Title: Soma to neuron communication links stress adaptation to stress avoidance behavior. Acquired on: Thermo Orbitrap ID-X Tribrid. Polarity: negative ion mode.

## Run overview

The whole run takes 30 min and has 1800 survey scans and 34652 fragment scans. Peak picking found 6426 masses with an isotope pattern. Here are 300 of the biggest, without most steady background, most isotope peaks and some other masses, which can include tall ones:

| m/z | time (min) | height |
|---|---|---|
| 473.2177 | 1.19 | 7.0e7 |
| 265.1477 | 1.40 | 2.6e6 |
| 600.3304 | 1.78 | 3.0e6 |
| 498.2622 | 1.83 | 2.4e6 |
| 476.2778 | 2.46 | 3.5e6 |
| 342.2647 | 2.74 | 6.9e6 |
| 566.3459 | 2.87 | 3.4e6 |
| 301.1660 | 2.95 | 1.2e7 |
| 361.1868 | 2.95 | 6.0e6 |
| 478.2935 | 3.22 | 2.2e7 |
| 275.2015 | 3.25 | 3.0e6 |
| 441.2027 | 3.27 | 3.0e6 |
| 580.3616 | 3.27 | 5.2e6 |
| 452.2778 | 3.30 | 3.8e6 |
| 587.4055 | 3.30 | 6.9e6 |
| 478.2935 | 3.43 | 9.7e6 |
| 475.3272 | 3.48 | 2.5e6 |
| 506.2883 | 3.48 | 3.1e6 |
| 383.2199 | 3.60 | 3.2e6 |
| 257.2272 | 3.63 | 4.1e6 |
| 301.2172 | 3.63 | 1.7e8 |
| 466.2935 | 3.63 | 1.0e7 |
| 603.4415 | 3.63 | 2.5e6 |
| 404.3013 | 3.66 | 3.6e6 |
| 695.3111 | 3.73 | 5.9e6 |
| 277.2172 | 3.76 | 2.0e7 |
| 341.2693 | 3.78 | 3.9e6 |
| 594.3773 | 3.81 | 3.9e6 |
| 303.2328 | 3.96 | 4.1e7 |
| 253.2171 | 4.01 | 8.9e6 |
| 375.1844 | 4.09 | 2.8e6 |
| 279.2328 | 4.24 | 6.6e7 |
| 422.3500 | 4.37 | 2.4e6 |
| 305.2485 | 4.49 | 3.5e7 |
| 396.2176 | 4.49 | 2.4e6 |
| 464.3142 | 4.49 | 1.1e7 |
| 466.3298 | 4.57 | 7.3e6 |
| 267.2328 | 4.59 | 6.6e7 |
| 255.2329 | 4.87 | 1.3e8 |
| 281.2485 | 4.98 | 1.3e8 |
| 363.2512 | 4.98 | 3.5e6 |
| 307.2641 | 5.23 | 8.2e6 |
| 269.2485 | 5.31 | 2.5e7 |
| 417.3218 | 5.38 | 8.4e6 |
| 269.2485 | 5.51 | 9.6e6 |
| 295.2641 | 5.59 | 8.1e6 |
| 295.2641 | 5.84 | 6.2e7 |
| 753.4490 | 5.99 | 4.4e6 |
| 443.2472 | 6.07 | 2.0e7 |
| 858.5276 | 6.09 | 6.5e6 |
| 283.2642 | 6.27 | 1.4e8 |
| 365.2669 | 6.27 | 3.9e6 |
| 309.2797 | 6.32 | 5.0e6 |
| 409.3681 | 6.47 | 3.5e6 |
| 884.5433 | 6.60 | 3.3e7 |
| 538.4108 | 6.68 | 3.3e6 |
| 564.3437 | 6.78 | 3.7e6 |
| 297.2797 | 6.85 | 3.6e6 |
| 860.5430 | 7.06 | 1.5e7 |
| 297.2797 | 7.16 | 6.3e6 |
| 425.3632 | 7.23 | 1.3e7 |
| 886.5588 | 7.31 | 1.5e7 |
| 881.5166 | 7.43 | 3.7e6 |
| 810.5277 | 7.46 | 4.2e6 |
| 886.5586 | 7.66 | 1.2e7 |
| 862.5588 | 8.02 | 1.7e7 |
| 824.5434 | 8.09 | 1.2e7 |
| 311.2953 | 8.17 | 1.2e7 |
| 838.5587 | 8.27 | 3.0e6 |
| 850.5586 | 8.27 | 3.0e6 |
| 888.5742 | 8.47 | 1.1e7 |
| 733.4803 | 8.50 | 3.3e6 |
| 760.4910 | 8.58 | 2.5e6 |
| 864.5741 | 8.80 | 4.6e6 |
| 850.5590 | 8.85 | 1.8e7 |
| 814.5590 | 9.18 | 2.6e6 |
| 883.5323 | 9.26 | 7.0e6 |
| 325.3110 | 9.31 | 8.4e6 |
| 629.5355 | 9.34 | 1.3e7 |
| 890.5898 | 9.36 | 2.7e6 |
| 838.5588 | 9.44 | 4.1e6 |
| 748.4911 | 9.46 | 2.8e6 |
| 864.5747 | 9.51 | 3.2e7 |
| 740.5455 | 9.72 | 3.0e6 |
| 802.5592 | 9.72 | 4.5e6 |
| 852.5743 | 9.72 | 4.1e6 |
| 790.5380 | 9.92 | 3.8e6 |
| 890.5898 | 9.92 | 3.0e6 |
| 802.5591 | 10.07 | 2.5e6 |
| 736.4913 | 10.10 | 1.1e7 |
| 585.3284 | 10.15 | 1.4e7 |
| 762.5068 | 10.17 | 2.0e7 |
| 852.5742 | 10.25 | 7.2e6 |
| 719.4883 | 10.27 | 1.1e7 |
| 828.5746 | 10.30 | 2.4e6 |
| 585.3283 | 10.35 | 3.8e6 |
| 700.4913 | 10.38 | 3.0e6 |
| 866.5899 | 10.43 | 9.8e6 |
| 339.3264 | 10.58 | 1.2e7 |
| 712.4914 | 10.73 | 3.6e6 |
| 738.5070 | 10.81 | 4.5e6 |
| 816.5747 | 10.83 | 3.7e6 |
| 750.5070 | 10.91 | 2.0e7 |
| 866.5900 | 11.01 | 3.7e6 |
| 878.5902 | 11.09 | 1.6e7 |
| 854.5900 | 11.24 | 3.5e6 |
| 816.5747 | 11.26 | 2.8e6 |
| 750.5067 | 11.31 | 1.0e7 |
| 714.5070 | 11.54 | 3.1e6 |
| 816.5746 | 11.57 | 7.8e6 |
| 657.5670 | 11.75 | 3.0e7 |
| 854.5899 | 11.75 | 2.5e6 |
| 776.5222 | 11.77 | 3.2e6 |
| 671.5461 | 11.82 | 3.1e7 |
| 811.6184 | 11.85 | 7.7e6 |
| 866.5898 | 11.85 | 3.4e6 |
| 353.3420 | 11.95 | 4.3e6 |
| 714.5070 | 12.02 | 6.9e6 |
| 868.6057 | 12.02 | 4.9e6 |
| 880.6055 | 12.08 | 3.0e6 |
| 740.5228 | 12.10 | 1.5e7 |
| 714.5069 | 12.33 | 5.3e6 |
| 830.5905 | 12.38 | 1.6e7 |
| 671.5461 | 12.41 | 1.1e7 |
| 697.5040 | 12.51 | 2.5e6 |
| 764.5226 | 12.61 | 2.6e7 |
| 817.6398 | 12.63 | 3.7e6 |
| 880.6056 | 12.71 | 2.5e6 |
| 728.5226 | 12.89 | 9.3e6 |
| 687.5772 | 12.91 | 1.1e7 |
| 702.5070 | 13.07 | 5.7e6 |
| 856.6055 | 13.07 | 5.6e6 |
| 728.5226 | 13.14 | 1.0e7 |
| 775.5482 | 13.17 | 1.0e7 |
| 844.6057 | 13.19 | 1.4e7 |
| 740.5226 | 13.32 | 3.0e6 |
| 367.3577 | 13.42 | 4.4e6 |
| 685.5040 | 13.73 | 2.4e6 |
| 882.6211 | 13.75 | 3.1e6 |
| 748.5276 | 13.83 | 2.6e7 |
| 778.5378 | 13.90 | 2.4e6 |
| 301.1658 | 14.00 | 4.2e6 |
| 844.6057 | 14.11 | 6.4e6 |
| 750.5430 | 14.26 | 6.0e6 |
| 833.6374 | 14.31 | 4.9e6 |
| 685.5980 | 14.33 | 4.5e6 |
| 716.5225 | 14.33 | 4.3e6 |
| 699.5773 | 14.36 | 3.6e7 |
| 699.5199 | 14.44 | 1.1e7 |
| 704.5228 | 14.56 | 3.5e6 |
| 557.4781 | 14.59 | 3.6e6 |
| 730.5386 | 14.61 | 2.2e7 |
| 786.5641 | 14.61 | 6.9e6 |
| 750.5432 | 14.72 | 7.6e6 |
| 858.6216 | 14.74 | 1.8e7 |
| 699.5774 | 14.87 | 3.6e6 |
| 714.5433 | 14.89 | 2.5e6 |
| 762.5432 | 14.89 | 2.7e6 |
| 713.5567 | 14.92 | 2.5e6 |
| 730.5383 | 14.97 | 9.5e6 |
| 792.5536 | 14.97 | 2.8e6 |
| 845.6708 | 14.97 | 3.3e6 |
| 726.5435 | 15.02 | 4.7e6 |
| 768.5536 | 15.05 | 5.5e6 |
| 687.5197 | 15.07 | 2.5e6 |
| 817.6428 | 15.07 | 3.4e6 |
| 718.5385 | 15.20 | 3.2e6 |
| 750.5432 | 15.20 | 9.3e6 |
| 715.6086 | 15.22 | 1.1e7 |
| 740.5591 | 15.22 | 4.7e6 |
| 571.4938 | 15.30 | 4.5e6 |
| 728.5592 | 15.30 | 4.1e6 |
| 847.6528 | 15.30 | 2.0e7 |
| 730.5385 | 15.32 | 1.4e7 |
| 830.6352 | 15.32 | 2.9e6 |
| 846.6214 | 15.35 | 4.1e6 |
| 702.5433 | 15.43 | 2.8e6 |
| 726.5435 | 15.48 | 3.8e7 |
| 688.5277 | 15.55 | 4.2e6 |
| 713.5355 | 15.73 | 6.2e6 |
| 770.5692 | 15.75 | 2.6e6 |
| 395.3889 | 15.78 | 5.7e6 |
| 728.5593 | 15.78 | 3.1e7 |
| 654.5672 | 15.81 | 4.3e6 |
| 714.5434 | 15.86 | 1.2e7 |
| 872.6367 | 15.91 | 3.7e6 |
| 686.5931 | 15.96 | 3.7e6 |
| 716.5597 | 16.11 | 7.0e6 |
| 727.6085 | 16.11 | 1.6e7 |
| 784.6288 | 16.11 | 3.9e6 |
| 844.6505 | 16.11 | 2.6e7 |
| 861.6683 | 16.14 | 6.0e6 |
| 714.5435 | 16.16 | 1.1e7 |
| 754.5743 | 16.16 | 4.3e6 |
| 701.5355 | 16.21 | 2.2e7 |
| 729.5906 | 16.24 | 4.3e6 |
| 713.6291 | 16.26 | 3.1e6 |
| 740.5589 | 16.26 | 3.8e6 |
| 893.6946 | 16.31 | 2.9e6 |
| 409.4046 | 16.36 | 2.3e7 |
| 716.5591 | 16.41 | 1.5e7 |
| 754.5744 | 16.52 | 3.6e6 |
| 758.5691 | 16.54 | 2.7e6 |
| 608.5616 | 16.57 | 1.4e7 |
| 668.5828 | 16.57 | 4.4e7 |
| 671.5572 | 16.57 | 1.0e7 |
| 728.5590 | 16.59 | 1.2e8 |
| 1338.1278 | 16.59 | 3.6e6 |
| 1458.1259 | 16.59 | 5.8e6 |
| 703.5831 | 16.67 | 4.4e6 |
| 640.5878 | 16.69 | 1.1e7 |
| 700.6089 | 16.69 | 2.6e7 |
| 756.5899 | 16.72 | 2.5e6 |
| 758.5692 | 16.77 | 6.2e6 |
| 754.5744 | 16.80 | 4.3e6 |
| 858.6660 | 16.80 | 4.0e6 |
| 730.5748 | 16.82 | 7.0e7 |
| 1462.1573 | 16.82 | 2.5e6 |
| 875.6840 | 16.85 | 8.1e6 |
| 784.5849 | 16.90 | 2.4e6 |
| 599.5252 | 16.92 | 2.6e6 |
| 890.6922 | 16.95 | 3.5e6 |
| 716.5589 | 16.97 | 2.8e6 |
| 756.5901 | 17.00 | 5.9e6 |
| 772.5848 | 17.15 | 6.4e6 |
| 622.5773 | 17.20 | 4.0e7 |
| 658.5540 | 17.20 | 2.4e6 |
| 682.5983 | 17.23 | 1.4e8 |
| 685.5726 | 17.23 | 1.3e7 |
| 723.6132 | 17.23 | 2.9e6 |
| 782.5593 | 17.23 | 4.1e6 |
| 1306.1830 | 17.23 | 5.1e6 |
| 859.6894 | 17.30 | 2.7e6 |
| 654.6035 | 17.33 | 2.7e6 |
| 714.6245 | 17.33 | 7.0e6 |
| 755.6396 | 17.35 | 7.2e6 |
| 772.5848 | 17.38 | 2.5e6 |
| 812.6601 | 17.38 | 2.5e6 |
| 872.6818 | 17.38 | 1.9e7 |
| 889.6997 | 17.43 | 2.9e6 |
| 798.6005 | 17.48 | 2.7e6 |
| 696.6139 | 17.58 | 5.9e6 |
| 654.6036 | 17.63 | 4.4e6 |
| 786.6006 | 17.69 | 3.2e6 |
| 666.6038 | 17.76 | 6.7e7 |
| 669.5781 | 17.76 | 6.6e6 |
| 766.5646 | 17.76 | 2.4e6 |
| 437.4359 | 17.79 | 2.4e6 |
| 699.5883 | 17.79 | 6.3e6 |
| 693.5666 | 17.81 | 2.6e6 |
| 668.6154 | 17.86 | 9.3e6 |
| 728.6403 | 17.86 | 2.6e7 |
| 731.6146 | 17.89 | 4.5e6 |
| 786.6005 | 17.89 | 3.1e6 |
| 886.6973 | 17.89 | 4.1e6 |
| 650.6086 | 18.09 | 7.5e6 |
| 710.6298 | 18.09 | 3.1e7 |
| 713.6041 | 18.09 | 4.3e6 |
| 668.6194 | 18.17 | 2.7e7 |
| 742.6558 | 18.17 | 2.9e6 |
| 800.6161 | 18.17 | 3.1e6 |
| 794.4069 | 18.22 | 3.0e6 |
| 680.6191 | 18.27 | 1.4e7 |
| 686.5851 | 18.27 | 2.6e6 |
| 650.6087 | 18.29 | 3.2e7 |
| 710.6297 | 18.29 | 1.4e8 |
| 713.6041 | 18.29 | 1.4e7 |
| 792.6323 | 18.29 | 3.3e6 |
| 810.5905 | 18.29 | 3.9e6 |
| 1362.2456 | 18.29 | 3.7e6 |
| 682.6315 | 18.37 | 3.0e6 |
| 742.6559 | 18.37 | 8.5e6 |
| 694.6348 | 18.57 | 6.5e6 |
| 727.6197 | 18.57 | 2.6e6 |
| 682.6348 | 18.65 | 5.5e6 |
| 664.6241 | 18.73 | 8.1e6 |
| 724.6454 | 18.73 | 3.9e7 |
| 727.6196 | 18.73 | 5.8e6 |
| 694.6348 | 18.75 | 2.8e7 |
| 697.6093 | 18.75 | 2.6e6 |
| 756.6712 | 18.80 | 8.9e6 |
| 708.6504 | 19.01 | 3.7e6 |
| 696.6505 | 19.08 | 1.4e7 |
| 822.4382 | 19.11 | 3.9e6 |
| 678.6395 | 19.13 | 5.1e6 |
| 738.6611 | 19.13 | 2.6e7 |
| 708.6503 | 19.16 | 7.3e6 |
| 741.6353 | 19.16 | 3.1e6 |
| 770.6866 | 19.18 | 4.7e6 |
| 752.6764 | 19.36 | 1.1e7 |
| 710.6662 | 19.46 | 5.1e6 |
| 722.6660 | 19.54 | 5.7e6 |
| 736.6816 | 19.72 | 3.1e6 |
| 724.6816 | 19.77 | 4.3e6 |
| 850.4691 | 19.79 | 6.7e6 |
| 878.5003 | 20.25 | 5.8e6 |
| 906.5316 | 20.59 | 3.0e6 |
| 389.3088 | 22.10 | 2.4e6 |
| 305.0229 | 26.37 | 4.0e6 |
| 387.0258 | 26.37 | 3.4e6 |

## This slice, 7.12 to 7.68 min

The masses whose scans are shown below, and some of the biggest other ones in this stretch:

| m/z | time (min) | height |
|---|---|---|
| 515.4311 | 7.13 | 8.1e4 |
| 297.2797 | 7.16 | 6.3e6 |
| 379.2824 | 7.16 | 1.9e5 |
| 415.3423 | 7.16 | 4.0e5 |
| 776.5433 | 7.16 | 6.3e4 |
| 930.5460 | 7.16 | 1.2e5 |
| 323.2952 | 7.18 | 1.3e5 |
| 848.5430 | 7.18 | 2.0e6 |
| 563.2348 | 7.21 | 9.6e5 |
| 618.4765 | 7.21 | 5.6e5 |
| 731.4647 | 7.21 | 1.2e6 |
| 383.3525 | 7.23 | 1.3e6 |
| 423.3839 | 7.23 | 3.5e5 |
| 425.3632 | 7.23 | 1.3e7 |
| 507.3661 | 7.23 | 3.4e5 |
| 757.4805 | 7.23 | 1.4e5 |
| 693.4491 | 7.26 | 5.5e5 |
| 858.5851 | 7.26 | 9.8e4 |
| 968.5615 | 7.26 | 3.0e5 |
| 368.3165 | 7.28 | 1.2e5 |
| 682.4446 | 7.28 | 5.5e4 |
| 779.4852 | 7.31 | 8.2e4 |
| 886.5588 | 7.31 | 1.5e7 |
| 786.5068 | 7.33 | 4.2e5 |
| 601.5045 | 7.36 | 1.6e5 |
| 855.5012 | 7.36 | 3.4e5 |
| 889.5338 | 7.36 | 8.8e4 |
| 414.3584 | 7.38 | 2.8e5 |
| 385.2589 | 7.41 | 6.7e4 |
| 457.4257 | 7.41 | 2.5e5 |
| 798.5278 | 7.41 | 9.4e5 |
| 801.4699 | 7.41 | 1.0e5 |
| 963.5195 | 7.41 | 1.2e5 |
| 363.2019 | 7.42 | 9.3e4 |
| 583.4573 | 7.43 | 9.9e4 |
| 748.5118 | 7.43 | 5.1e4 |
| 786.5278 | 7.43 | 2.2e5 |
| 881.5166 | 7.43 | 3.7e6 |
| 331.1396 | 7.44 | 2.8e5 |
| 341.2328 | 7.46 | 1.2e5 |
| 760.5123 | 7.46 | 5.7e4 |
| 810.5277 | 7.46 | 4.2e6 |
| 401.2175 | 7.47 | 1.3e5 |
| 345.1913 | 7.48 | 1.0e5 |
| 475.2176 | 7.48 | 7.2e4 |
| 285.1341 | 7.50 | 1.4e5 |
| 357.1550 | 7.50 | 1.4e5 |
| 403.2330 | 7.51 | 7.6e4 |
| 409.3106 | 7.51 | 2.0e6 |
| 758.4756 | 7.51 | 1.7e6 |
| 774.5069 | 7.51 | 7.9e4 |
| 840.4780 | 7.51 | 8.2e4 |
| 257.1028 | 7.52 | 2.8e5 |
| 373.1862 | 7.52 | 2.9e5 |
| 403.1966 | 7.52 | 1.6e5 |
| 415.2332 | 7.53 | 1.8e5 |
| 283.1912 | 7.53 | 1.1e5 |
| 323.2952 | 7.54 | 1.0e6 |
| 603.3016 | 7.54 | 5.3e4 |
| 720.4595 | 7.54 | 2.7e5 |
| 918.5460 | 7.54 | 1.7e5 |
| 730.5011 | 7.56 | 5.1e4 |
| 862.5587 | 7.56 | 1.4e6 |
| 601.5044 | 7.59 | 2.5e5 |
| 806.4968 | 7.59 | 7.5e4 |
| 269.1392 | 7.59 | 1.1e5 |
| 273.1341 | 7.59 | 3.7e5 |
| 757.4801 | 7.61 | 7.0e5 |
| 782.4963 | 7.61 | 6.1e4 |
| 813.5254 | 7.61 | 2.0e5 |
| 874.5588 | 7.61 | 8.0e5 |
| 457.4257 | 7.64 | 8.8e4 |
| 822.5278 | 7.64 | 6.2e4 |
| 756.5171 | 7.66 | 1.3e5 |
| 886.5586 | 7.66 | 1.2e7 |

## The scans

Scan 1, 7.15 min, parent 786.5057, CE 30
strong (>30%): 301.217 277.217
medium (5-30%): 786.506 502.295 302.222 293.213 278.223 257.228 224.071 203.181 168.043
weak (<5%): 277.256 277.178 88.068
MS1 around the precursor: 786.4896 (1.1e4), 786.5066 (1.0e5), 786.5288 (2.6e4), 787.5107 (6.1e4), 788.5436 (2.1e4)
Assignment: Likely formula C45H74NO8P ([M-H]-, ion C45H73NO8P-). Confidence 0.99.
Chance of each structure for C45H74NO8P [M-H]-:
0.18 CCC=CCC=CCC=CCC=CCC=CCCCC(=O)OC(COC(=O)CCCCC=CCC=CCC=CCCCCC)COP(=O)(O)OCCN(C)C
0.17 CCC=CCC=CCC=CCC=CCC=CCCCC(=O)OCC(COP(=O)(O)OCCN(C)C)OC(=O)CCCCCCCC=CCC=CCC=CCC
0.65 none of these
Peak formulas, by exact mass:
m/z 168.043 C4H11NO4P-
m/z 203.181 C15H23-
m/z 257.228 C19H29-
m/z 277.217 C18H29O2-
m/z 293.213 C18H29O3-
m/z 301.217 C20H29O2-
m/z 786.506 C45H73NO8P- precursor

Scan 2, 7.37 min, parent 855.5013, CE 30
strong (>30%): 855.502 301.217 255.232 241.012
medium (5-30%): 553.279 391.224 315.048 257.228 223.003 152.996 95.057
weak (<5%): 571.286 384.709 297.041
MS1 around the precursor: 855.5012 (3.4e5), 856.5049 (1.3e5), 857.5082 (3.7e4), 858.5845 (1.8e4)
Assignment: PI 16:0_20:5, C45H77O13P, [M-H]-; phosphatidylinositol by its class-specific fragments.
Peak formulas, by exact mass:
m/z 152.996 C3H6O5P-
m/z 241.012 C6H10O8P-
m/z 255.232 C16H31O2-
m/z 257.228 C19H29-
m/z 297.041 C16H9O6-
m/z 301.217 C20H29O2-
m/z 315.048 C9H16O10P-
m/z 553.279 C25H46O11P-
m/z 855.502 C45H76O13P- precursor

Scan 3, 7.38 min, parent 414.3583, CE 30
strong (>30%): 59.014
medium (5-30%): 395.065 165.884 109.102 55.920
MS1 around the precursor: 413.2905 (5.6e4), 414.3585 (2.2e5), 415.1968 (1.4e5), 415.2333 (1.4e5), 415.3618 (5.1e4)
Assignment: The ion is C24H48NO4-. Confidence 0.93.
Peak formulas, by exact mass:
m/z 59.014 C2H3O2-
m/z 109.102 C8H13-

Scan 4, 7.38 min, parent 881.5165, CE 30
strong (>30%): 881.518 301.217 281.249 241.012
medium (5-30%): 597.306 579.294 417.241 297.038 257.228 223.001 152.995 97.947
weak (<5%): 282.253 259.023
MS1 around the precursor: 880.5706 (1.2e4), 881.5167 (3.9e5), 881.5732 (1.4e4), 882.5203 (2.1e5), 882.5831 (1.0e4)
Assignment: Fragments are those of a phosphatidylinositol. Mass fits PI 18:1_20:5, C47H79O13P, as [M-H]-. Chain lengths come from the fragments; sn-positions and double-bond positions are open.
Peak formulas, by exact mass:
m/z 152.995 C3H6O5P-
m/z 223.001 C6H8O7P-
m/z 241.012 C6H10O8P-
m/z 257.228 C19H29-
m/z 259.023 C6H12O9P-
m/z 281.249 C18H33O2-
m/z 297.038 C9H14O9P-
m/z 301.217 C20H29O2-
m/z 417.241 C21H38O6P-
m/z 579.294 C27H48O11P-
m/z 597.306 C27H50O12P-
m/z 881.518 C47H78O13P- precursor

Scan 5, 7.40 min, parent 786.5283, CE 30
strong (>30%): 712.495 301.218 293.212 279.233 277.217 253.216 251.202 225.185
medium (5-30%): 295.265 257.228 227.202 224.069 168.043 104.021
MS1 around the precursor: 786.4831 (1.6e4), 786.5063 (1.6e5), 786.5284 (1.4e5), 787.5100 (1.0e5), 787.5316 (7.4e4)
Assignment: Likely formula C40H74NO8P ([M+CH3COO]-, ion C42H77NO10P-). Confidence 0.94. Class: Glycerophospholipids.
Peak formulas, by exact mass:
m/z 168.043 C4H11NO4P-
m/z 224.069 C7H15NO5P-
m/z 227.202 C14H27O2-
m/z 251.202 C16H27O2-
m/z 253.216 C16H29O2-
m/z 257.228 C19H29-
m/z 277.217 C18H29O2-
m/z 279.233 C18H31O2-
m/z 293.212 C18H29O3-
m/z 295.265 C19H35O2-
m/z 301.218 C20H29O2-

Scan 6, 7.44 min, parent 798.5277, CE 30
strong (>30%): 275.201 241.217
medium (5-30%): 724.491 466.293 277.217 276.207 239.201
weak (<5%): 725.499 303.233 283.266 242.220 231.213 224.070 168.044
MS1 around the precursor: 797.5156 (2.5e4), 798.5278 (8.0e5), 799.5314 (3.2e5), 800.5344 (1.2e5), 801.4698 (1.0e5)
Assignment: The fragments point to phosphatidylcholine: PC 15:0_18:4, C41H74NO8P, [M+CH3COO]-.
Peak formulas, by exact mass:
m/z 168.044 C4H11NO4P-
m/z 239.201 C15H27O2-
m/z 241.217 C15H29O2-
m/z 275.201 C18H27O2-
m/z 277.217 C18H29O2-
m/z 466.293 C22H45NO7P-
m/z 724.491 C40H71NO8P- (loss of C3H6O2)

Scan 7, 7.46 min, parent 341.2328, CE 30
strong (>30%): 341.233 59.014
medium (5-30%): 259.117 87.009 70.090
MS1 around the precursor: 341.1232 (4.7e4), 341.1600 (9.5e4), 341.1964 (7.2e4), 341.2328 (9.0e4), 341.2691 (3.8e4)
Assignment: The ion is C19H33O5-. Confidence 0.99.
Peak formulas, by exact mass:
m/z 59.014 C2H3O2-
m/z 87.009 C3H3O3-
m/z 341.233 C19H33O5- precursor

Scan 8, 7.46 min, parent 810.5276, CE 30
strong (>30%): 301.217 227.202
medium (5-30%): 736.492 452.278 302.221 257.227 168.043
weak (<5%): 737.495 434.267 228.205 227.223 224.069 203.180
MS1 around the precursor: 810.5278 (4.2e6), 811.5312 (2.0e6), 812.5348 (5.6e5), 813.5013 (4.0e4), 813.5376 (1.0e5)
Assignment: [M+CH3COO]- of PC 14:0_20:5, C42H74NO8P (rule-based lipid annotation).
Peak formulas, by exact mass:
m/z 168.043 C4H11NO4P-
m/z 224.069 C7H15NO5P-
m/z 227.202 C14H27O2-
m/z 257.227 C19H29-
m/z 301.217 C20H29O2-
m/z 452.278 C21H43NO7P-
m/z 736.492 C41H71NO8P- (loss of C3H6O2)

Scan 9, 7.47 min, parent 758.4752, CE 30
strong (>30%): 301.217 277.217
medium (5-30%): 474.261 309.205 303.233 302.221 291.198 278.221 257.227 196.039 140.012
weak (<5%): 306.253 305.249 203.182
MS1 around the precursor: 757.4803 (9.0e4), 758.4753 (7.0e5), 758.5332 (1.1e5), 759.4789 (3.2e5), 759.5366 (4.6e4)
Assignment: [M-H]- of PE 18:3_20:5, C43H70NO8P (rule-based lipid annotation).
Peak formulas, by exact mass:
m/z 140.012 C2H7NO4P-
m/z 257.227 C19H29-
m/z 277.217 C18H29O2-
m/z 301.217 C20H29O2-
m/z 303.233 C20H31O2-
m/z 305.249 C20H33O2-
m/z 474.261 C23H41NO7P-

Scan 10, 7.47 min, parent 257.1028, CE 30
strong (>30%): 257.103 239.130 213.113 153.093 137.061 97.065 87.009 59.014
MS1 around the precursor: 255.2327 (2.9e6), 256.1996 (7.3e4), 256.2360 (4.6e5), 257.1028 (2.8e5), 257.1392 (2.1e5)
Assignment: The ion is C12H17O6-. Confidence 0.99.
Peak formulas, by exact mass:
m/z 59.014 C2H3O2- (loss of C10H14O4)
m/z 87.009 C3H3O3- (loss of C9H14O3)
m/z 137.061 C8H9O2- (loss of C4H8O4)
m/z 153.093 C9H13O2- (loss of C3H4O4)
m/z 213.113 C11H17O4- (loss of CO2)
m/z 257.103 C12H17O6- precursor

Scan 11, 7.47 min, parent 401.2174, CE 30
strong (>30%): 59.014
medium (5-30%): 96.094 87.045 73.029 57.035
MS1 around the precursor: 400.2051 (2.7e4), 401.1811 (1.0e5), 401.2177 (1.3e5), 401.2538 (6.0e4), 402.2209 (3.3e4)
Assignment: The ion is C20H33O8-. Confidence 1.00.
Peak formulas, by exact mass:
m/z 57.035 C3H5O-
m/z 59.014 C2H3O2-
m/z 73.029 C3H5O2-
m/z 87.045 C4H7O2-

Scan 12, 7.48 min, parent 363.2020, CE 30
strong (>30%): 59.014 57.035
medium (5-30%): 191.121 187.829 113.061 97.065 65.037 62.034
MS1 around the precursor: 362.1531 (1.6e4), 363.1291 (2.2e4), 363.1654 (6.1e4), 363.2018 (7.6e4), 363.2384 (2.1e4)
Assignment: The ion is C17H31O8-. Confidence 0.97.
Peak formulas, by exact mass:
m/z 57.035 C3H5O-
m/z 59.014 C2H3O2-
m/z 97.065 C6H9O-
m/z 113.061 C6H9O2-

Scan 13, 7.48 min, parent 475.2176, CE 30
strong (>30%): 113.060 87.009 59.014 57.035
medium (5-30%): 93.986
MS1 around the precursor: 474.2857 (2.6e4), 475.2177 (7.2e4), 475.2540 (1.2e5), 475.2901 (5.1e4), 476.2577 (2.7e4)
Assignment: The ion is C22H35O11-. Confidence 0.91.
Peak formulas, by exact mass:
m/z 57.035 C3H5O-
m/z 59.014 C2H3O2-
m/z 87.009 C3H3O3-
m/z 113.060 C6H9O2-

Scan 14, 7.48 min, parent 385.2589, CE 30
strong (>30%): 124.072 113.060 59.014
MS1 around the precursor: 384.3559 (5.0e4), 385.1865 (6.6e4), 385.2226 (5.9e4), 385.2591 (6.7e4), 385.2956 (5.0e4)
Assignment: The ion is C21H37O6-. Confidence 0.97.
Peak formulas, by exact mass:
m/z 59.014 C2H3O2-
m/z 113.060 C6H9O2-

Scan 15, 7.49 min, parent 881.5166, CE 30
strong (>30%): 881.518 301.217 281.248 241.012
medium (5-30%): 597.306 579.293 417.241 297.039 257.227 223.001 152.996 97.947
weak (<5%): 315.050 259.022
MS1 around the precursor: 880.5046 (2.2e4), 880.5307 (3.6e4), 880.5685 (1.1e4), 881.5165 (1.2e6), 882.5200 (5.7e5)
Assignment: The fragments point to phosphatidylinositol: PI 18:1_20:5, C47H79O13P, [M-H]-.
Peak formulas, by exact mass:
m/z 152.996 C3H6O5P-
m/z 223.001 C6H8O7P-
m/z 241.012 C6H10O8P-
m/z 257.227 C19H29-
m/z 259.022 C6H12O9P-
m/z 281.248 C18H33O2-
m/z 297.039 C9H14O9P-
m/z 301.217 C20H29O2-
m/z 417.241 C21H38O6P-
m/z 579.293 C27H48O11P-
m/z 881.518 C47H78O13P- precursor

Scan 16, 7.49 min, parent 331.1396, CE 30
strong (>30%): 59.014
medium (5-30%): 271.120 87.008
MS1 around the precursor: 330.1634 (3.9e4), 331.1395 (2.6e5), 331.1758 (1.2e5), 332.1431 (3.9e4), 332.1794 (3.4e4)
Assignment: The ion is C15H23O8-. Confidence 0.99.
Peak formulas, by exact mass:
m/z 59.014 C2H3O2-
m/z 87.008 C3H3O3-
m/z 271.120 C13H19O6- (loss of C2H4O2)

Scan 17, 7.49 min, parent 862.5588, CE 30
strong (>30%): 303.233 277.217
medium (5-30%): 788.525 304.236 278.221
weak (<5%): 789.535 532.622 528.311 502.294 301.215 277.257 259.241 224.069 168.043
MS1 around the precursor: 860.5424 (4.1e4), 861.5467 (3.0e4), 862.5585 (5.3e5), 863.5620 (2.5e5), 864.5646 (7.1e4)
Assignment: Lipid: PC 18:3_20:4 (C46H78NO8P, [M+CH3COO]-). Double-bond positions are not determined.
Peak formulas, by exact mass:
m/z 168.043 C4H11NO4P-
m/z 277.217 C18H29O2-
m/z 303.233 C20H31O2-
m/z 788.525 C45H75NO8P- (loss of C3H6O2)

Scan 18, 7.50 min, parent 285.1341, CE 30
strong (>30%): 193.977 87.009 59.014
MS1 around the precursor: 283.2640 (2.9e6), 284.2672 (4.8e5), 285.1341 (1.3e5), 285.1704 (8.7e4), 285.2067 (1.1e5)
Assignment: The ion is C14H21O6-. Confidence 0.92.
Peak formulas, by exact mass:
m/z 59.014 C2H3O2-
m/z 87.009 C3H3O3- (loss of C11H18O3)

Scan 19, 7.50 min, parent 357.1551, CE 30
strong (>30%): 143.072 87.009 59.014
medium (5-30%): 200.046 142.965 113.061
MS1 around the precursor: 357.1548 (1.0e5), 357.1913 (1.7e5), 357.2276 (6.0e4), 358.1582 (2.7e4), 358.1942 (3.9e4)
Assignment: The ion is C17H25O8-. Confidence 0.96.
Peak formulas, by exact mass:
m/z 59.014 C2H3O2-
m/z 87.009 C3H3O3-
m/z 113.061 C6H9O2-
m/z 143.072 C7H11O3-

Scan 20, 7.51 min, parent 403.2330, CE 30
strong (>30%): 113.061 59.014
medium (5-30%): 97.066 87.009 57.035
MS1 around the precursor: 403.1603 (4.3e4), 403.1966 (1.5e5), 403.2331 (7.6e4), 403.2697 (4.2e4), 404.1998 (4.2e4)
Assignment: The ion is C20H35O8-. Confidence 0.98.
Peak formulas, by exact mass:
m/z 57.035 C3H5O-
m/z 59.014 C2H3O2-
m/z 87.009 C3H3O3-
m/z 97.066 C6H9O-
m/z 113.061 C6H9O2-

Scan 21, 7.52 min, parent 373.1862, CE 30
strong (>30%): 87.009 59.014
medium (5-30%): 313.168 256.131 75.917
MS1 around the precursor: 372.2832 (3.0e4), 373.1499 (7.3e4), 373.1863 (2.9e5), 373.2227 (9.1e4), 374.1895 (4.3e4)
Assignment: The ion is C18H29O8-. Confidence 0.94.
Peak formulas, by exact mass:
m/z 59.014 C2H3O2-
m/z 87.009 C3H3O3-
m/z 256.131 C13H20O5-•

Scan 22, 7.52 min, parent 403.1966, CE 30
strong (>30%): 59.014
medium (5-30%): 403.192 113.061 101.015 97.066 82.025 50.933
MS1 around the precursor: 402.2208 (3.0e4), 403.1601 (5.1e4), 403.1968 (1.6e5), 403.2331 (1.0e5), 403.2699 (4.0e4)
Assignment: The ion is C19H31O9-. Confidence 0.99.
Peak formulas, by exact mass:
m/z 59.014 C2H3O2-
m/z 97.066 C6H9O-
m/z 113.061 C6H9O2-
m/z 403.192 C19H31O9- precursor

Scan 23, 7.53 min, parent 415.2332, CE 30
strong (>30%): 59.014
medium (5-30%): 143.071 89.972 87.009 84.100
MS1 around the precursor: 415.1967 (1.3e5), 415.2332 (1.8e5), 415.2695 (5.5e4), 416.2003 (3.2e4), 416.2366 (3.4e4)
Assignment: The ion is C21H35O8-. Confidence 0.90.
Peak formulas, by exact mass:
m/z 59.014 C2H3O2-
m/z 87.009 C3H3O3-
m/z 143.071 C7H11O3-

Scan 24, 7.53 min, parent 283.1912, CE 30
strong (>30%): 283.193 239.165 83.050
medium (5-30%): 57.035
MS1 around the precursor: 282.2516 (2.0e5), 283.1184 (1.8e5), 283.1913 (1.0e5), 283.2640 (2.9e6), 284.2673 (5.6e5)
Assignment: The ion is C16H27O4-. Confidence 0.98.
Peak formulas, by exact mass:
m/z 57.035 C3H5O-
m/z 83.050 C5H7O-
m/z 239.165 C14H23O3- (loss of C2H4O)
m/z 283.193 C16H27O4- precursor

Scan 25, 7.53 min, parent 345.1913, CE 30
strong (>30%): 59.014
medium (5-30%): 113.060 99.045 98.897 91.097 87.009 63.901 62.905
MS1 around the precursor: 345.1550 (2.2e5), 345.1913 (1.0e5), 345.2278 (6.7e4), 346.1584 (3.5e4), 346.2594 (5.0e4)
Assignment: The ion is C17H29O7-. Confidence 0.98.
Peak formulas, by exact mass:
m/z 59.014 C2H3O2-
m/z 87.009 C3H3O3-
m/z 99.045 C5H7O2-
m/z 113.060 C6H9O2-

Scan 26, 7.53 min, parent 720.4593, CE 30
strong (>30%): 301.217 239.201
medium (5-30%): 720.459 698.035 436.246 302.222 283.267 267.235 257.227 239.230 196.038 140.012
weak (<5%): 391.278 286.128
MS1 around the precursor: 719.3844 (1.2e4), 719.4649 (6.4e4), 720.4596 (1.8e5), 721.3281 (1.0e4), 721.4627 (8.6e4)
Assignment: Level 3: PE 15:1_20:5 | C40H68NO8P | [M-H]-. Double-bond positions are not determined.
Peak formulas, by exact mass:
m/z 140.012 C2H7NO4P-
m/z 196.038 C5H11NO5P-
m/z 239.201 C15H27O2-
m/z 257.227 C19H29-
m/z 301.217 C20H29O2-
m/z 436.246 C20H39NO7P-
m/z 720.459 C40H67NO8P- precursor

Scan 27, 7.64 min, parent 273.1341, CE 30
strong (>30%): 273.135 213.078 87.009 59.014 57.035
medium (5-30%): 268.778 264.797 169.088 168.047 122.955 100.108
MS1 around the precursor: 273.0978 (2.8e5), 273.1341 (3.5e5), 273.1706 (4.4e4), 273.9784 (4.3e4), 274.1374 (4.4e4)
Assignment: The ion is C13H21O6-. This scan alone may not settle the call. Confidence 0.98.
Peak formulas, by exact mass:
m/z 57.035 C3H5O-
m/z 59.014 C2H3O2-
m/z 87.009 C3H3O3- (loss of C10H18O3)
m/z 169.088 C9H13O3- (loss of C4H8O3)
m/z 273.135 C13H21O6- precursor

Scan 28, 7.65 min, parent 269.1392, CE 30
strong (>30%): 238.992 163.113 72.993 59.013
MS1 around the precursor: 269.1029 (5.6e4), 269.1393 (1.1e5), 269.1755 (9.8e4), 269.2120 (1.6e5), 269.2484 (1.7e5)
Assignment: The ion is C14H21O5-. Confidence 0.91.
Peak formulas, by exact mass:
m/z 59.013 C2H3O2-
m/z 72.993 C2HO3- (loss of C12H20O2)
m/z 163.113 C11H15O- (loss of C3H6O4)

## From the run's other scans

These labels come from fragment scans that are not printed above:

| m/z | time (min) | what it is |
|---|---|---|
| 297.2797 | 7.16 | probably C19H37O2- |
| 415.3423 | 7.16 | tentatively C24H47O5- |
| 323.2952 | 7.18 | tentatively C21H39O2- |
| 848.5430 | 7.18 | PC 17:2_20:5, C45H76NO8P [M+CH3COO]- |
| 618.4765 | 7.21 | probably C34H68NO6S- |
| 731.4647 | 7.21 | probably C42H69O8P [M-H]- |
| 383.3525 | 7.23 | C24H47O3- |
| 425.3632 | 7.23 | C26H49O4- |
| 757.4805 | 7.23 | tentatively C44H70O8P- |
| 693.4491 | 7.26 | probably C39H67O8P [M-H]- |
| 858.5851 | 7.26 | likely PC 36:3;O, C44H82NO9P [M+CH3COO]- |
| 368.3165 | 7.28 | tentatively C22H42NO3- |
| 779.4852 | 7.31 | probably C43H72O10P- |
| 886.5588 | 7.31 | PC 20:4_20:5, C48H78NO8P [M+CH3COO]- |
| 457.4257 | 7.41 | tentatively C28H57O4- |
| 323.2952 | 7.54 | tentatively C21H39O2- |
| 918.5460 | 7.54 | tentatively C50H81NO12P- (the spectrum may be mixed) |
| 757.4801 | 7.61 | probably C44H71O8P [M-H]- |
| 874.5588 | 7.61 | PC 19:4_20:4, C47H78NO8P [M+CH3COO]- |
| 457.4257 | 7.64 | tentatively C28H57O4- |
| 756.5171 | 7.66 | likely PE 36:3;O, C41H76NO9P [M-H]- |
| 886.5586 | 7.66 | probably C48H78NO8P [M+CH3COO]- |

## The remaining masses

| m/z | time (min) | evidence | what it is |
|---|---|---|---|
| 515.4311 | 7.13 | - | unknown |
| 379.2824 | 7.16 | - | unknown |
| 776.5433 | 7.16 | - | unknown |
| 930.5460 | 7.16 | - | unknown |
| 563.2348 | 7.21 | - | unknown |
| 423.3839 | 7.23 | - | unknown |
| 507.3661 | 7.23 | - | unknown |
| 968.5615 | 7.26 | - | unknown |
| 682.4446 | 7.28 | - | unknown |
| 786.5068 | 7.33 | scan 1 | probably C45H74NO8P [M-H]- |
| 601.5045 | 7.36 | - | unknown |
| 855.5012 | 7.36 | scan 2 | PI 16:0_20:5, C45H77O13P [M-H]- |
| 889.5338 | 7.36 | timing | probably [M+NO3]- of the molecule that gives 886.5588 (PC 20:4_20:5) |
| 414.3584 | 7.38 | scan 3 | C24H48NO4- |
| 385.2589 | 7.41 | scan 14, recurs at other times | C21H37O6- (perhaps background, or a peak's tail) |
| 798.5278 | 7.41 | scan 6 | PC 15:0_18:4, C41H74NO8P [M+CH3COO]- |
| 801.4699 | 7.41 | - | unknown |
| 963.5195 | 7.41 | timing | probably [M-H+CH3COONa]- of the molecule that gives 881.5166 (PI 18:1_20:5) |
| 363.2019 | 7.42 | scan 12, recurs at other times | C17H31O8- (perhaps background, or a peak's tail) |
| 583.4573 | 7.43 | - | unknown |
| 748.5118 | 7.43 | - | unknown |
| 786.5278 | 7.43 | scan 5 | probably C40H74NO8P [M+CH3COO]- |
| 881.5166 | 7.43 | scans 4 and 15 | PI 18:1_20:5, C47H79O13P [M-H]- |
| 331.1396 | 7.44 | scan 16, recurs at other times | C15H23O8- (perhaps background, or a peak's tail) |
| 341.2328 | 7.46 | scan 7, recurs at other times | C19H33O5- (perhaps background, or a peak's tail) |
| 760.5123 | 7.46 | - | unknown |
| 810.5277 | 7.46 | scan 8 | PC 14:0_20:5, C42H74NO8P [M+CH3COO]- |
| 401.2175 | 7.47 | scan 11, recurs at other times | C20H33O8- (perhaps background, or a peak's tail) |
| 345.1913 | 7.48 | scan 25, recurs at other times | C17H29O7- (perhaps background, or a peak's tail) |
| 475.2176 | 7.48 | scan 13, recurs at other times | C22H35O11- (perhaps background, or a peak's tail) |
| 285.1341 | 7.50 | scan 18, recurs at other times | C14H21O6- (perhaps background, or a peak's tail) |
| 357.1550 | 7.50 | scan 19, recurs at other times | C17H25O8- (perhaps background, or a peak's tail) |
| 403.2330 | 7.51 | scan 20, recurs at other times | C20H35O8- (perhaps background, or a peak's tail) |
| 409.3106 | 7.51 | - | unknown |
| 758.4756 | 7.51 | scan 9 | PE 18:3_20:5, C43H70NO8P [M-H]- |
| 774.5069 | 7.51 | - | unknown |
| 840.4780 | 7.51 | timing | probably [M-H+CH3COONa]- of the molecule that gives 758.4756 (PE 18:3_20:5) |
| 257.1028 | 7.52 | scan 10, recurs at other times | C12H17O6- (perhaps background, or a peak's tail) |
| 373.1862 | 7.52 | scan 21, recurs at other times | C18H29O8- (perhaps background, or a peak's tail) |
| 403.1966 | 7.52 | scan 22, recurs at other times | C19H31O9- (perhaps background, or a peak's tail) |
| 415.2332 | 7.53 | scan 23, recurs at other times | C21H35O8- (perhaps background, or a peak's tail) |
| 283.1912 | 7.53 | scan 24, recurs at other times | C16H27O4- (perhaps background, or a peak's tail) |
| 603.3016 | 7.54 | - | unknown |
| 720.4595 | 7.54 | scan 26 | PE 15:1_20:5, C40H68NO8P [M-H]- |
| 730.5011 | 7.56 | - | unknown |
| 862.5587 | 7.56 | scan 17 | PC 18:3_20:4, C46H78NO8P [M+CH3COO]- |
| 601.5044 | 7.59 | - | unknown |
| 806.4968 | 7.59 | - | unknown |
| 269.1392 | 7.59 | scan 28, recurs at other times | C14H21O5- (perhaps background, or a peak's tail) |
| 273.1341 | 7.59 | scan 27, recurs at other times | probably C13H21O6- (perhaps background, or a peak's tail) |
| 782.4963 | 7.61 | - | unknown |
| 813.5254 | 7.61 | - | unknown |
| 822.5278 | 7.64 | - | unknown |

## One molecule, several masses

- At 7.31 min, 2 masses probably come from one molecule, PC 20:4_20:5 (C48H78NO8P): 886.5588 [M+CH3COO]- and 889.5338 [M+NO3]-.
- At 7.43 min, 2 masses probably come from one molecule, PI 18:1_20:5 (C47H79O13P): 881.5166 [M-H]- and 963.5195 [M-H+CH3COONa]-.
- At 7.51 min, 2 masses probably come from one molecule, PE 18:3_20:5 (C43H70NO8P): 758.4756 [M-H]- and 840.4780 [M-H+CH3COONa]-.